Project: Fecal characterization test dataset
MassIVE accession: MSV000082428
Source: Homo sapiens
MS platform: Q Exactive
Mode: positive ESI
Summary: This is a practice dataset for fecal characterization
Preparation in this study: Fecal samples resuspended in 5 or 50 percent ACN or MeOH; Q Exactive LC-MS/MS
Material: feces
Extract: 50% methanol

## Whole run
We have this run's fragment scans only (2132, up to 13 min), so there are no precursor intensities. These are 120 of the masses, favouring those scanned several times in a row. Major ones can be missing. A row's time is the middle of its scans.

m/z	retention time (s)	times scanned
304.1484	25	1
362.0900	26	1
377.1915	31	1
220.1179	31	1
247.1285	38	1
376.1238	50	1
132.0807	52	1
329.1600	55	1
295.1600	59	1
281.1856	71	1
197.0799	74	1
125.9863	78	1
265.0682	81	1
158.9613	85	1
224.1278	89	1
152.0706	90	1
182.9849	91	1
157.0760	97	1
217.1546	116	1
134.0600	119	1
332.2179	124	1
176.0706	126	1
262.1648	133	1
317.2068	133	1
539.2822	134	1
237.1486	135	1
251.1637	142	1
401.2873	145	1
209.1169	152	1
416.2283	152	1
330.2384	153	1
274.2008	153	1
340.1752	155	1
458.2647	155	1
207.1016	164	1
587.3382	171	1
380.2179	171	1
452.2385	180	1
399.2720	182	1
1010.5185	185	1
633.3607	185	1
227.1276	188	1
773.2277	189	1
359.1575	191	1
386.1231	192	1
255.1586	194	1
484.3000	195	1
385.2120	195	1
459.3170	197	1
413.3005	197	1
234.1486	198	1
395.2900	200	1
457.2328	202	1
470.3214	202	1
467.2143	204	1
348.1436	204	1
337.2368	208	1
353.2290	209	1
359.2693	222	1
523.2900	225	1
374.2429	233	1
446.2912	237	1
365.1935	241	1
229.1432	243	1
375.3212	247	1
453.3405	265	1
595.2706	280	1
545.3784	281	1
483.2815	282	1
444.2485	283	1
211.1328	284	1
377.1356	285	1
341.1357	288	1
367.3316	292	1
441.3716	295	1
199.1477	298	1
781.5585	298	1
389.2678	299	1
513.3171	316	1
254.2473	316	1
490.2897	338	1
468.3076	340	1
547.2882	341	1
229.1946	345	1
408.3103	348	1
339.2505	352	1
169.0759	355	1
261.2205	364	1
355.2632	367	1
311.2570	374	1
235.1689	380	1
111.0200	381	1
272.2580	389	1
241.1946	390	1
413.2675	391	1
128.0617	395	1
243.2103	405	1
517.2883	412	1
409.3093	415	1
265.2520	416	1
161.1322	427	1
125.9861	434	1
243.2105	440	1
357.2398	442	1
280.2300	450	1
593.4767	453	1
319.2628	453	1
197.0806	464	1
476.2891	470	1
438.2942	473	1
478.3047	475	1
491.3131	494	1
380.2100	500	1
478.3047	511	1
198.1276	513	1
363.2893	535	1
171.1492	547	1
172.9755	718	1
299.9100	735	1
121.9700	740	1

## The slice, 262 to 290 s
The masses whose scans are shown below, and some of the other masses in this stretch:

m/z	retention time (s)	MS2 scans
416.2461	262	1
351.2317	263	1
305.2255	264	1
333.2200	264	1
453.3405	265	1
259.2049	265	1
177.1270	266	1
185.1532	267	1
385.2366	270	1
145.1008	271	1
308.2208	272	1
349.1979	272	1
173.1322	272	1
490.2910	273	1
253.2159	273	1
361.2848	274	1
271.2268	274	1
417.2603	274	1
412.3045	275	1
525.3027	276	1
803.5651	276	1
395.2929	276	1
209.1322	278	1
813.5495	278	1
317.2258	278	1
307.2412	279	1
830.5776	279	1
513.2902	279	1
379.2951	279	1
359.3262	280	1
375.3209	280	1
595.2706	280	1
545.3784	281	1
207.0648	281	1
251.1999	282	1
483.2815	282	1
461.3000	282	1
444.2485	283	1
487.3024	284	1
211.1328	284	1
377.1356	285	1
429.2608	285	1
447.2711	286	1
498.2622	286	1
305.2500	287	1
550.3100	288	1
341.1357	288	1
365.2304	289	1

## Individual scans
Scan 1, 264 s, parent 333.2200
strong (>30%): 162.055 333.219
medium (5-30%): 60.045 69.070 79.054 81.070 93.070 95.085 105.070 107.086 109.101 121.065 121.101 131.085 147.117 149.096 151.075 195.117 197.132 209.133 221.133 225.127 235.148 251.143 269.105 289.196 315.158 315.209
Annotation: Losses from the precursor: H2O to 315.209. Small ions: 149.096 C10H13O+, 147.117 C11H15+, 131.085 C10H11+, 121.101 C9H13+, 121.065 C8H9O+, 109.101 C8H13+, 107.086 C8H11+, 105.070 C8H9+, 95.085 C7H11+, 93.070 C7H9+, 81.070 C6H9+, 79.054 C6H7+, 69.070 C5H9+, 60.045 C2H6NO+. No confident formula. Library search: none.

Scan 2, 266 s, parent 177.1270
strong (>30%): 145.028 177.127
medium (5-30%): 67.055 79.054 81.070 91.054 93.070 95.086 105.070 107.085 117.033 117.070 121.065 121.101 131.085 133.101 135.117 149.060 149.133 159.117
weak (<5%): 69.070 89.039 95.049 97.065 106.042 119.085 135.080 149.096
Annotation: The ion is C12H17O+.
Fragment ions: m/z 177.127 precursor | m/z 159.117 C12H15+ (H2O lost) | m/z 149.133 C11H17+ (CO lost) | m/z 149.096 C10H13O+ (C2H4 lost) | m/z 135.117 C10H15+ (C2H2O lost) | m/z 135.080 C9H11O+ (C3H6 lost) | m/z 133.101 C10H13+ (C2H4O lost) | m/z 131.085 C10H11+ (C2H6O lost) | m/z 121.101 C9H13+ (C3H4O lost) | m/z 121.065 C8H9O+ (C4H8 lost) | m/z 119.085 C9H11+ (C3H6O lost) | m/z 117.070 C9H9+ (C3H8O lost) | m/z 107.085 C8H11+ (C4H6O lost) | m/z 106.042 C7H6O+• | m/z 105.070 C8H9+ (C4H8O lost) | m/z 97.065 C6H9O+ (C6H8 lost) | m/z 95.086 C7H11+ (C5H6O lost) | m/z 95.049 C6H7O+ (C6H10 lost) | m/z 93.070 C7H9+ (C5H8O lost) | m/z 91.054 C7H7+ (C5H10O lost) | m/z 89.039 C7H5+ (C5H12O lost) | m/z 81.070 C6H9+ (C6H8O lost) | m/z 79.054 C6H7+ (C6H10O lost) | m/z 69.070 C5H9+ (C7H8O lost) | m/z 67.055 C5H7+ (C7H10O lost)

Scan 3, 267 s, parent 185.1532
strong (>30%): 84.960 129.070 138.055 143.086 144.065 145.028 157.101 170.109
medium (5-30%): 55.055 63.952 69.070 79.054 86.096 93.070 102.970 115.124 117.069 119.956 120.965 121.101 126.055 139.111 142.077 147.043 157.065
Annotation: C11H21O2+; most likely C11H20O2 as [M+H]+. No structure assigned. Much of the strong signal is not assigned to this ion.

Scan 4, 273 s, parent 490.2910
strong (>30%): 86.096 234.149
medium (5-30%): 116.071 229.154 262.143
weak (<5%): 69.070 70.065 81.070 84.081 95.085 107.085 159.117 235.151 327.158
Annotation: Tentative composition C26H40N3O6+. Likely class: Carboxylic acids and derivatives.
Fragment ions: m/z 262.143 C15H20NO3+ | m/z 234.149 C14H20NO2+ | m/z 229.154 C11H21N2O3+ | m/z 116.071 C5H10NO2+ | m/z 86.096 C5H12N+ | m/z 70.065 C4H8N+ | m/z 69.070 C5H9+

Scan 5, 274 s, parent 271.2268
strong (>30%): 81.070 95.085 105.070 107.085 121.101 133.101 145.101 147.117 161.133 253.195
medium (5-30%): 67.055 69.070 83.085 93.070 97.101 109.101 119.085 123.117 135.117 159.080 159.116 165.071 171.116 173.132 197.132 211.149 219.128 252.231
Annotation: The ion is C16H31O3+. This scan alone may not settle the call.
Fragment ions: m/z 173.132 C13H17+ | m/z 147.117 C11H15+ | m/z 145.101 C11H13+ | m/z 135.117 C10H15+ | m/z 133.101 C10H13+ | m/z 123.117 C9H15+ (C7H16O3 lost) | m/z 121.101 C9H13+ | m/z 119.085 C9H11+ | m/z 109.101 C8H13+ (C8H18O3 lost) | m/z 107.085 C8H11+ | m/z 105.070 C8H9+ | m/z 97.101 C7H13+ (C9H18O3 lost) | m/z 95.085 C7H11+ (C9H20O3 lost) | m/z 93.070 C7H9+ | m/z 83.085 C6H11+ (C10H20O3 lost) | m/z 81.070 C6H9+ (C10H22O3 lost) | m/z 69.070 C5H9+ | m/z 67.055 C5H7+

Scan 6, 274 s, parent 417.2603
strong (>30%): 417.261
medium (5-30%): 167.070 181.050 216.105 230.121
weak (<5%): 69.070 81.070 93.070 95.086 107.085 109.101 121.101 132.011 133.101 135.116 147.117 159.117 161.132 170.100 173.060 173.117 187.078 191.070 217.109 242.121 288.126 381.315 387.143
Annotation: Tentative composition C23H38NaO5+.
Fragment ions: m/z 417.261 precursor | m/z 191.070 C11H11O3+ | m/z 181.050 C9H9O4+ | m/z 173.117 C9H17O3+ | m/z 173.060 C11H9O2+ | m/z 167.070 C9H11O3+ | m/z 161.132 C12H17+ | m/z 159.117 C12H15+ | m/z 147.117 C11H15+ | m/z 135.116 C10H15+ | m/z 133.101 C10H13+ | m/z 121.101 C9H13+ | m/z 109.101 C8H13+ | m/z 107.085 C8H11+ | m/z 95.086 C7H11+ | m/z 93.070 C7H9+ | m/z 81.070 C6H9+ | m/z 69.070 C5H9+

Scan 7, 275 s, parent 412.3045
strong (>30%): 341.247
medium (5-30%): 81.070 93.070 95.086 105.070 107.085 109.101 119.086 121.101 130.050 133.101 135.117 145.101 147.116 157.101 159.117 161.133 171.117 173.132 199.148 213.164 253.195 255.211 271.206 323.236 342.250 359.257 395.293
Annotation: Tentatively Norcholic acid, CC(CC(=O)O)C1CCC2C3C(O)CC4CC(O)CCC4(C)C3CC(O)C12C (C23H38O5, [M+NH4]+). Likely class: Steroids and steroid derivatives.
Fragment ions: m/z 359.257 C23H35O3+ (2 H2O + NH3 lost) | m/z 341.247 C23H33O2+ | m/z 323.236 C23H31O+ | m/z 213.164 C16H21+ | m/z 199.148 C15H19+ | m/z 173.132 C13H17+ | m/z 171.117 C13H15+ | m/z 161.133 C12H17+ | m/z 159.117 C12H15+ | m/z 157.101 C12H13+ | m/z 147.116 C11H15+ | m/z 145.101 C11H13+ | m/z 135.117 C10H15+ | m/z 133.101 C10H13+ | m/z 121.101 C9H13+ | m/z 119.086 C9H11+ | m/z 109.101 C8H13+ | m/z 107.085 C8H11+ | m/z 105.070 C8H9+ | m/z 95.086 C7H11+ | m/z 93.070 C7H9+ | m/z 81.070 C6H9+
Candidates for C23H38O5 [M+NH4]+, with the chance of each: 0.51 Norcholic acid, CC(CC(=O)O)C1CCC2C3C(O)CC4CC(O)CCC4(C)C3CC(O)C12C | 0.08 CC(CCC(=O)O)C1CCC2C1C(O)CC1C2C(O)CC2CC(O)CCC21C | 0.05 CC(CCC(=O)O)C1CCC2C3C(O)CC4CC(O)CCC4C3CC(O)C12C | 0.04 Noravicholic acid, CC(CC(=O)O)C1C(O)CC2C3C(O)CC4CC(O)CCC4(C)C3CCC21C | 0.04 CC(CCC(=O)O)C1C(O)CC2C1CCC1C2C(O)CC2CC(O)CCC21C | 0.28 something else

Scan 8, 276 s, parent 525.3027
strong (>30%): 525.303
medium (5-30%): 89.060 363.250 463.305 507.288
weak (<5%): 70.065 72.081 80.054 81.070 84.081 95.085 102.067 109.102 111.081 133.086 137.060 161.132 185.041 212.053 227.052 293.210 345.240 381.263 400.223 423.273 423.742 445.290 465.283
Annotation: Losses from the precursor: C2H4O2 to 465.283, C6H10O5 to 363.250, C6H12O6 to 345.240. Small ions: 137.060 C8H9O2+, 133.086 C6H13O3+, 111.081 C7H11O+, 109.102 C8H13+, 95.085 C7H11+, 89.060 C4H9O2+, 84.081 C5H10N+, 81.070 C6H9+, 72.081 C4H10N+, 70.065 C4H8N+. No confident formula. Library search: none.

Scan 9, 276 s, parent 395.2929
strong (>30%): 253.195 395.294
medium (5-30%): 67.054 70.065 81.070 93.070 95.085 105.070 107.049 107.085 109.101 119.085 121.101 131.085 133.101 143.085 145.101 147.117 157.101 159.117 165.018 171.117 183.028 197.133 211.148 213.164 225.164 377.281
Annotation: Small ions: 171.117 C13H15+, 159.117 C12H15+, 157.101 C12H13+, 147.117 C11H15+, 145.101 C11H13+, 143.085 C11H11+, 133.101 C10H13+, 131.085 C10H11+, 121.101 C9H13+, 119.085 C9H11+, 109.101 C8H13+, 107.085 C8H11+, 107.049 C7H7O+, 105.070 C8H9+, 95.085 C7H11+, 93.070 C7H9+, 81.070 C6H9+, 70.065 C4H8N+, 67.054 C5H7+. No confident formula. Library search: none.

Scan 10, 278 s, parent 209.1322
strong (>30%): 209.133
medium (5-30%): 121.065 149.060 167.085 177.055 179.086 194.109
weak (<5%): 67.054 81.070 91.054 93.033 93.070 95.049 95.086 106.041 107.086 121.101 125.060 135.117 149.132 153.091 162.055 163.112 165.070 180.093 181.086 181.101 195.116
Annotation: Tentative composition C16H17+.
Fragment ions: m/z 209.133 precursor | m/z 195.116 C15H15+ (CH2 lost) | m/z 194.109 C15H14+• | m/z 181.101 C14H13+ (C2H4 lost) | m/z 180.093 C14H12+• | m/z 179.086 C14H11+ (C2H6 lost) | m/z 167.085 C13H11+ (C3H6 lost) | m/z 165.070 C13H9+ (C3H8 lost) | m/z 121.101 C9H13+ (C7H4 lost) | m/z 107.086 C8H11+ (C8H6 lost) | m/z 95.086 C7H11+ (C9H6 lost) | m/z 93.070 C7H9+ (C9H8 lost) | m/z 91.054 C7H7+ (C9H10 lost) | m/z 81.070 C6H9+ (C10H8 lost) | m/z 67.054 C5H7+ (C11H10 lost)

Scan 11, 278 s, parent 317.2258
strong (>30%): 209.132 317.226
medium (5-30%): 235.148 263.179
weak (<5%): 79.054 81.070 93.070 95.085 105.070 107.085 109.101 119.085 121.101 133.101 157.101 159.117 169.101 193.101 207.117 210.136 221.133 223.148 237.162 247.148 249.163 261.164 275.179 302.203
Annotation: Tentative composition C24H29+.
Fragment ions: m/z 317.226 precursor | m/z 275.179 C21H23+ (C3H6 lost) | m/z 263.179 C20H23+ (C4H6 lost) | m/z 261.164 C20H21+ (C4H8 lost) | m/z 249.163 C19H21+ (C5H8 lost) | m/z 247.148 C19H19+ (C5H10 lost) | m/z 235.148 C18H19+ (C6H10 lost) | m/z 223.148 C17H19+ (C7H10 lost) | m/z 221.133 C17H17+ (C7H12 lost) | m/z 209.132 C16H17+ (C8H12 lost) | m/z 207.117 C16H15+ (C8H14 lost) | m/z 193.101 C15H13+ (C9H16 lost) | m/z 169.101 C13H13+ (C11H16 lost) | m/z 159.117 C12H15+ (C12H14 lost) | m/z 133.101 C10H13+ (C14H16 lost) | m/z 121.101 C9H13+ (C15H16 lost) | m/z 119.085 C9H11+ (C15H18 lost) | m/z 109.101 C8H13+ | m/z 107.085 C8H11+ | m/z 105.070 C8H9+ | m/z 95.085 C7H11+ | m/z 93.070 C7H9+ | m/z 81.070 C6H9+ | m/z 79.054 C6H7+

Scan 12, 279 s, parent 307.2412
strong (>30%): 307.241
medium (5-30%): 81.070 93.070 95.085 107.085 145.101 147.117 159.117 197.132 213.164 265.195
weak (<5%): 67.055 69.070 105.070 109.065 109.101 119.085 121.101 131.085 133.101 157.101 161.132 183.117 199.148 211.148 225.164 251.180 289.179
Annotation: Tentative composition C23H31+. Another ion of the same compound would help confirm this.
Fragment ions: m/z 307.241 precursor | m/z 265.195 C20H25+ (C3H6 lost) | m/z 251.180 C19H23+ (C4H8 lost) | m/z 225.164 C17H21+ (C6H10 lost) | m/z 213.164 C16H21+ (C7H10 lost) | m/z 211.148 C16H19+ (C7H12 lost) | m/z 199.148 C15H19+ (C8H12 lost) | m/z 197.132 C15H17+ (C8H14 lost) | m/z 183.117 C14H15+ (C9H16 lost) | m/z 161.132 C12H17+ (C11H14 lost) | m/z 159.117 C12H15+ (C11H16 lost) | m/z 157.101 C12H13+ (C11H18 lost) | m/z 147.117 C11H15+ (C12H16 lost) | m/z 145.101 C11H13+ (C12H18 lost) | m/z 133.101 C10H13+ (C13H18 lost) | m/z 131.085 C10H11+ (C13H20 lost) | m/z 121.101 C9H13+ (C14H18 lost) | m/z 119.085 C9H11+ (C14H20 lost) | m/z 109.101 C8H13+ (C15H18 lost) | m/z 107.085 C8H11+ | m/z 105.070 C8H9+ | m/z 95.085 C7H11+ | m/z 93.070 C7H9+ | m/z 81.070 C6H9+ | m/z 69.070 C5H9+ | m/z 67.055 C5H7+

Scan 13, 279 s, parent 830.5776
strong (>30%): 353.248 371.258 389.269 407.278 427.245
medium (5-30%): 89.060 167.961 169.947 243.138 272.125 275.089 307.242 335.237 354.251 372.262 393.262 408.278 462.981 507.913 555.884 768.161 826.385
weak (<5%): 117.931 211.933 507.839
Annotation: Tentatively 3-Dehydrocholic acid, CC(CCC(=O)O)C1CCC2C3C(O)CC4CC(=O)CCC4(C)C3CC(O)C12C or a related isomer (C24H38O5, [2M+NH4]+). Another ion of the same compound would help confirm this.
Fragment ions: m/z 407.278 C24H39O5+ | m/z 393.262 C23H37O5+ | m/z 389.269 C24H37O4+ | m/z 371.258 C24H35O3+ | m/z 353.248 C24H33O2+ | m/z 335.237 C24H31O+ | m/z 307.242 C23H31+ | m/z 243.138 C16H19O2+

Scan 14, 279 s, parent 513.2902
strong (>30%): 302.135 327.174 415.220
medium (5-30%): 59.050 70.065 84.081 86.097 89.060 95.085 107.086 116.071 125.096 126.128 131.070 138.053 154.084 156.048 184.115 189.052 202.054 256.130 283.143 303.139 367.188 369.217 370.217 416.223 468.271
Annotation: Tentative composition C27H42N2NaO6+. Another ion of the same compound would help confirm this.
Fragment ions: m/z 468.271 C26H39NNaO5+ (CH3NO lost) | m/z 415.220 C21H32N2NaO5+ (C6H10O lost) | m/z 370.217 C26H28NO+ | m/z 369.217 C22H29N2O3+ | m/z 327.174 C24H23O+ | m/z 302.135 C15H21NNaO4+ | m/z 283.143 C17H19N2O2+ | m/z 256.130 C14H19NNaO2+ | m/z 189.052 C9H10NaO3+ | m/z 154.084 C6H13NNaO2+ | m/z 138.053 C5H9NNaO2+ | m/z 131.070 C6H11O3+ | m/z 126.128 C8H16N+ | m/z 125.096 C8H13O+ | m/z 116.071 C5H10NO2+ | m/z 107.086 C8H11+ | m/z 95.085 C7H11+ | m/z 86.097 C5H12N+ | m/z 84.081 C5H10N+ | m/z 70.065 C4H8N+ | m/z 59.050 C3H7O+

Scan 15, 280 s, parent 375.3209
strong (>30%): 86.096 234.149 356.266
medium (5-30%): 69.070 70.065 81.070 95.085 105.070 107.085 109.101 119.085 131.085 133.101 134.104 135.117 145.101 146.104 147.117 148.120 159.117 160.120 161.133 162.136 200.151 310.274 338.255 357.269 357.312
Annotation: The ion is C20H43N2O4+. This scan alone may not settle the call.
Fragment ions: m/z 357.312 C20H41N2O3+ (H2O lost) | m/z 310.274 C19H36NO2+ | m/z 161.133 C12H17+ | m/z 159.117 C12H15+ | m/z 147.117 C11H15+ | m/z 145.101 C11H13+ | m/z 135.117 C10H15+ | m/z 133.101 C10H13+ | m/z 131.085 C10H11+ | m/z 119.085 C9H11+ | m/z 109.101 C8H13+ | m/z 107.085 C8H11+ | m/z 105.070 C8H9+ | m/z 95.085 C7H11+ | m/z 86.096 C5H12N+ | m/z 81.070 C6H9+ | m/z 70.065 C4H8N+ | m/z 69.070 C5H9+

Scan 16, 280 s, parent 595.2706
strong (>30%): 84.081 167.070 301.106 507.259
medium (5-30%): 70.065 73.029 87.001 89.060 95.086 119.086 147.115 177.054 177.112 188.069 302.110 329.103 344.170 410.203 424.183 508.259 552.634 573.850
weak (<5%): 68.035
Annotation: Small ions: 119.086 C9H11+, 95.086 C7H11+, 89.060 C4H9O2+, 84.081 C5H10N+, 73.029 C3H5O2+, 70.065 C4H8N+. No confident formula. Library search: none.

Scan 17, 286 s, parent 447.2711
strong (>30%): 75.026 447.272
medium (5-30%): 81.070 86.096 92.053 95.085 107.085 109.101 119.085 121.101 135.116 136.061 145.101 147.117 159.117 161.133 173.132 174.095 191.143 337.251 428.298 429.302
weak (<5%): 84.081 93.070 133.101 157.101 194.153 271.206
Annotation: Small ions: 173.132 C13H17+, 161.133 C12H17+, 159.117 C12H15+, 157.101 C12H13+, 147.117 C11H15+, 145.101 C11H13+, 135.116 C10H15+, 133.101 C10H13+, 121.101 C9H13+, 119.085 C9H11+, 109.101 C8H13+, 107.085 C8H11+, 95.085 C7H11+, 93.070 C7H9+, 86.096 C5H12N+, 84.081 C5H10N+, 81.070 C6H9+. No confident formula. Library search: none.

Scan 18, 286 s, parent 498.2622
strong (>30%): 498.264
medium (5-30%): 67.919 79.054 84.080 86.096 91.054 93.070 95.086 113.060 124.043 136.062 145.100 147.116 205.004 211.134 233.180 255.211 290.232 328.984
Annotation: C27H41NNaO4S+; most likely C27H41NO4S as [M+Na]+. No structure assigned. Another ion of the same compound would help confirm this.
Fragment ions: m/z 498.264 precursor | m/z 290.232 C15H32NO4+ | m/z 255.211 C19H27+ | m/z 147.116 C11H15+ | m/z 145.100 C11H13+ | m/z 124.043 C3H10NO2S+ | m/z 113.060 C6H9O2+ | m/z 95.086 C7H11+ | m/z 93.070 C7H9+ | m/z 91.054 C7H7+ | m/z 86.096 C5H12N+ | m/z 84.080 C5H10N+ | m/z 79.054 C6H7+

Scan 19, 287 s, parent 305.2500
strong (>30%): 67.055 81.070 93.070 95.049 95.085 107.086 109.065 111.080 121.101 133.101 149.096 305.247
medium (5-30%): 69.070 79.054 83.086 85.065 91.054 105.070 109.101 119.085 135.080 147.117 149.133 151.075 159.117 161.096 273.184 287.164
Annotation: Small ions: 105.070 C8H9+, 95.085 C7H11+, 95.049 C6H7O+, 93.070 C7H9+, 91.054 C7H7+, 85.065 C5H9O+, 83.086 C6H11+, 81.070 C6H9+, 79.054 C6H7+, 69.070 C5H9+, 67.055 C5H7+. Candidate ion formulas, none certain: C17H37O2S+, score 0.14. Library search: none.

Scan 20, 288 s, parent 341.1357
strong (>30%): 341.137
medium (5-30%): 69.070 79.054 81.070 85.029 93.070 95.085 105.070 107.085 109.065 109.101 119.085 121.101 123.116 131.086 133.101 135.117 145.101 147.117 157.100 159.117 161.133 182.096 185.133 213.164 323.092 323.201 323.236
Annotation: Small ions: 161.133 C12H17+, 159.117 C12H15+, 157.100 C12H13+, 147.117 C11H15+, 145.101 C11H13+, 135.117 C10H15+, 133.101 C10H13+, 131.086 C10H11+, 121.101 C9H13+, 119.085 C9H11+, 109.101 C8H13+, 109.065 C7H9O+, 107.085 C8H11+, 105.070 C8H9+, 95.085 C7H11+, 93.070 C7H9+, 85.029 C4H5O2+, 81.070 C6H9+, 79.054 C6H7+, 69.070 C5H9+. No confident formula. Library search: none.

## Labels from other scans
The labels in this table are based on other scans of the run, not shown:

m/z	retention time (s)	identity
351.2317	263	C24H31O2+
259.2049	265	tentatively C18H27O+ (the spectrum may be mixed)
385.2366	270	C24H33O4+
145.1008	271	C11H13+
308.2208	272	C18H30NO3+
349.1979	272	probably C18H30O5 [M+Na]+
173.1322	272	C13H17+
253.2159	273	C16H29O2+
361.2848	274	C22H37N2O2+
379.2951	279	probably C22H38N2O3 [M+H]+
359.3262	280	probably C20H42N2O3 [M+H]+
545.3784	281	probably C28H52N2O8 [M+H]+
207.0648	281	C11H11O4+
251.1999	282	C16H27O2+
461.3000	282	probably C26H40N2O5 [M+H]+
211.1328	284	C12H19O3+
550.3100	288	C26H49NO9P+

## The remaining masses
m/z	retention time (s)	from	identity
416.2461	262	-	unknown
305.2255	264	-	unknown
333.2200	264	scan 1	unknown
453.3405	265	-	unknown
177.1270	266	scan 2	C12H17O+
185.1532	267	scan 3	probably C11H20O2 [M+H]+ (the spectrum may be mixed)
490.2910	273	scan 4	tentatively C26H40N3O6+
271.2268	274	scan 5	probably C16H31O3+
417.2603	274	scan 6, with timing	probably [M+Na]+ of the molecule that gives 412.3045 (tentatively Norcholic acid)
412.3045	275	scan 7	tentatively Norcholic acid, C23H38O5 [M+NH4]+
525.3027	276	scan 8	unknown
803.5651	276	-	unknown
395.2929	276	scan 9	unknown
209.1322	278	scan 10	tentatively C16H17+
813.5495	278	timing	probably [2M+H]+ of the molecule that gives 830.5776 (tentatively 3-Dehydrocholic acid or an isomer)
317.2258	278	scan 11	tentatively C24H29+
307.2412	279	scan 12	tentatively C23H31+
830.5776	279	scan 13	tentatively 3-Dehydrocholic acid or an isomer, C24H38O5 [2M+NH4]+
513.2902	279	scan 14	tentatively C27H42N2NaO6+
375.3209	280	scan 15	probably C20H43N2O4+
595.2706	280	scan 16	unknown
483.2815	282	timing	probably [M+Na]+ of the molecule that gives 461.3000 (C26H40N2O5)
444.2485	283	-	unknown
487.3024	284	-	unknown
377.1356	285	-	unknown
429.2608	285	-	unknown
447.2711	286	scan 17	unknown
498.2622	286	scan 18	probably C27H41NO4S [M+Na]+
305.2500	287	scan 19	unknown
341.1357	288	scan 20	unknown
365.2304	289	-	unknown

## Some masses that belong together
- At 275 s, 2 masses probably come from one molecule, tentatively Norcholic acid (C23H38O5): 412.3045 [M+NH4]+ and 417.2603 [M+Na]+.
- At 279 s, 2 masses probably come from one molecule, tentatively 3-Dehydrocholic acid or an isomer (C24H38O5): 830.5776 [2M+NH4]+ and 813.5495 [2M+H]+.
- At 282 s, 2 masses probably come from one molecule, C26H40N2O5: 461.3000 [M+H]+ and 483.2815 [M+Na]+.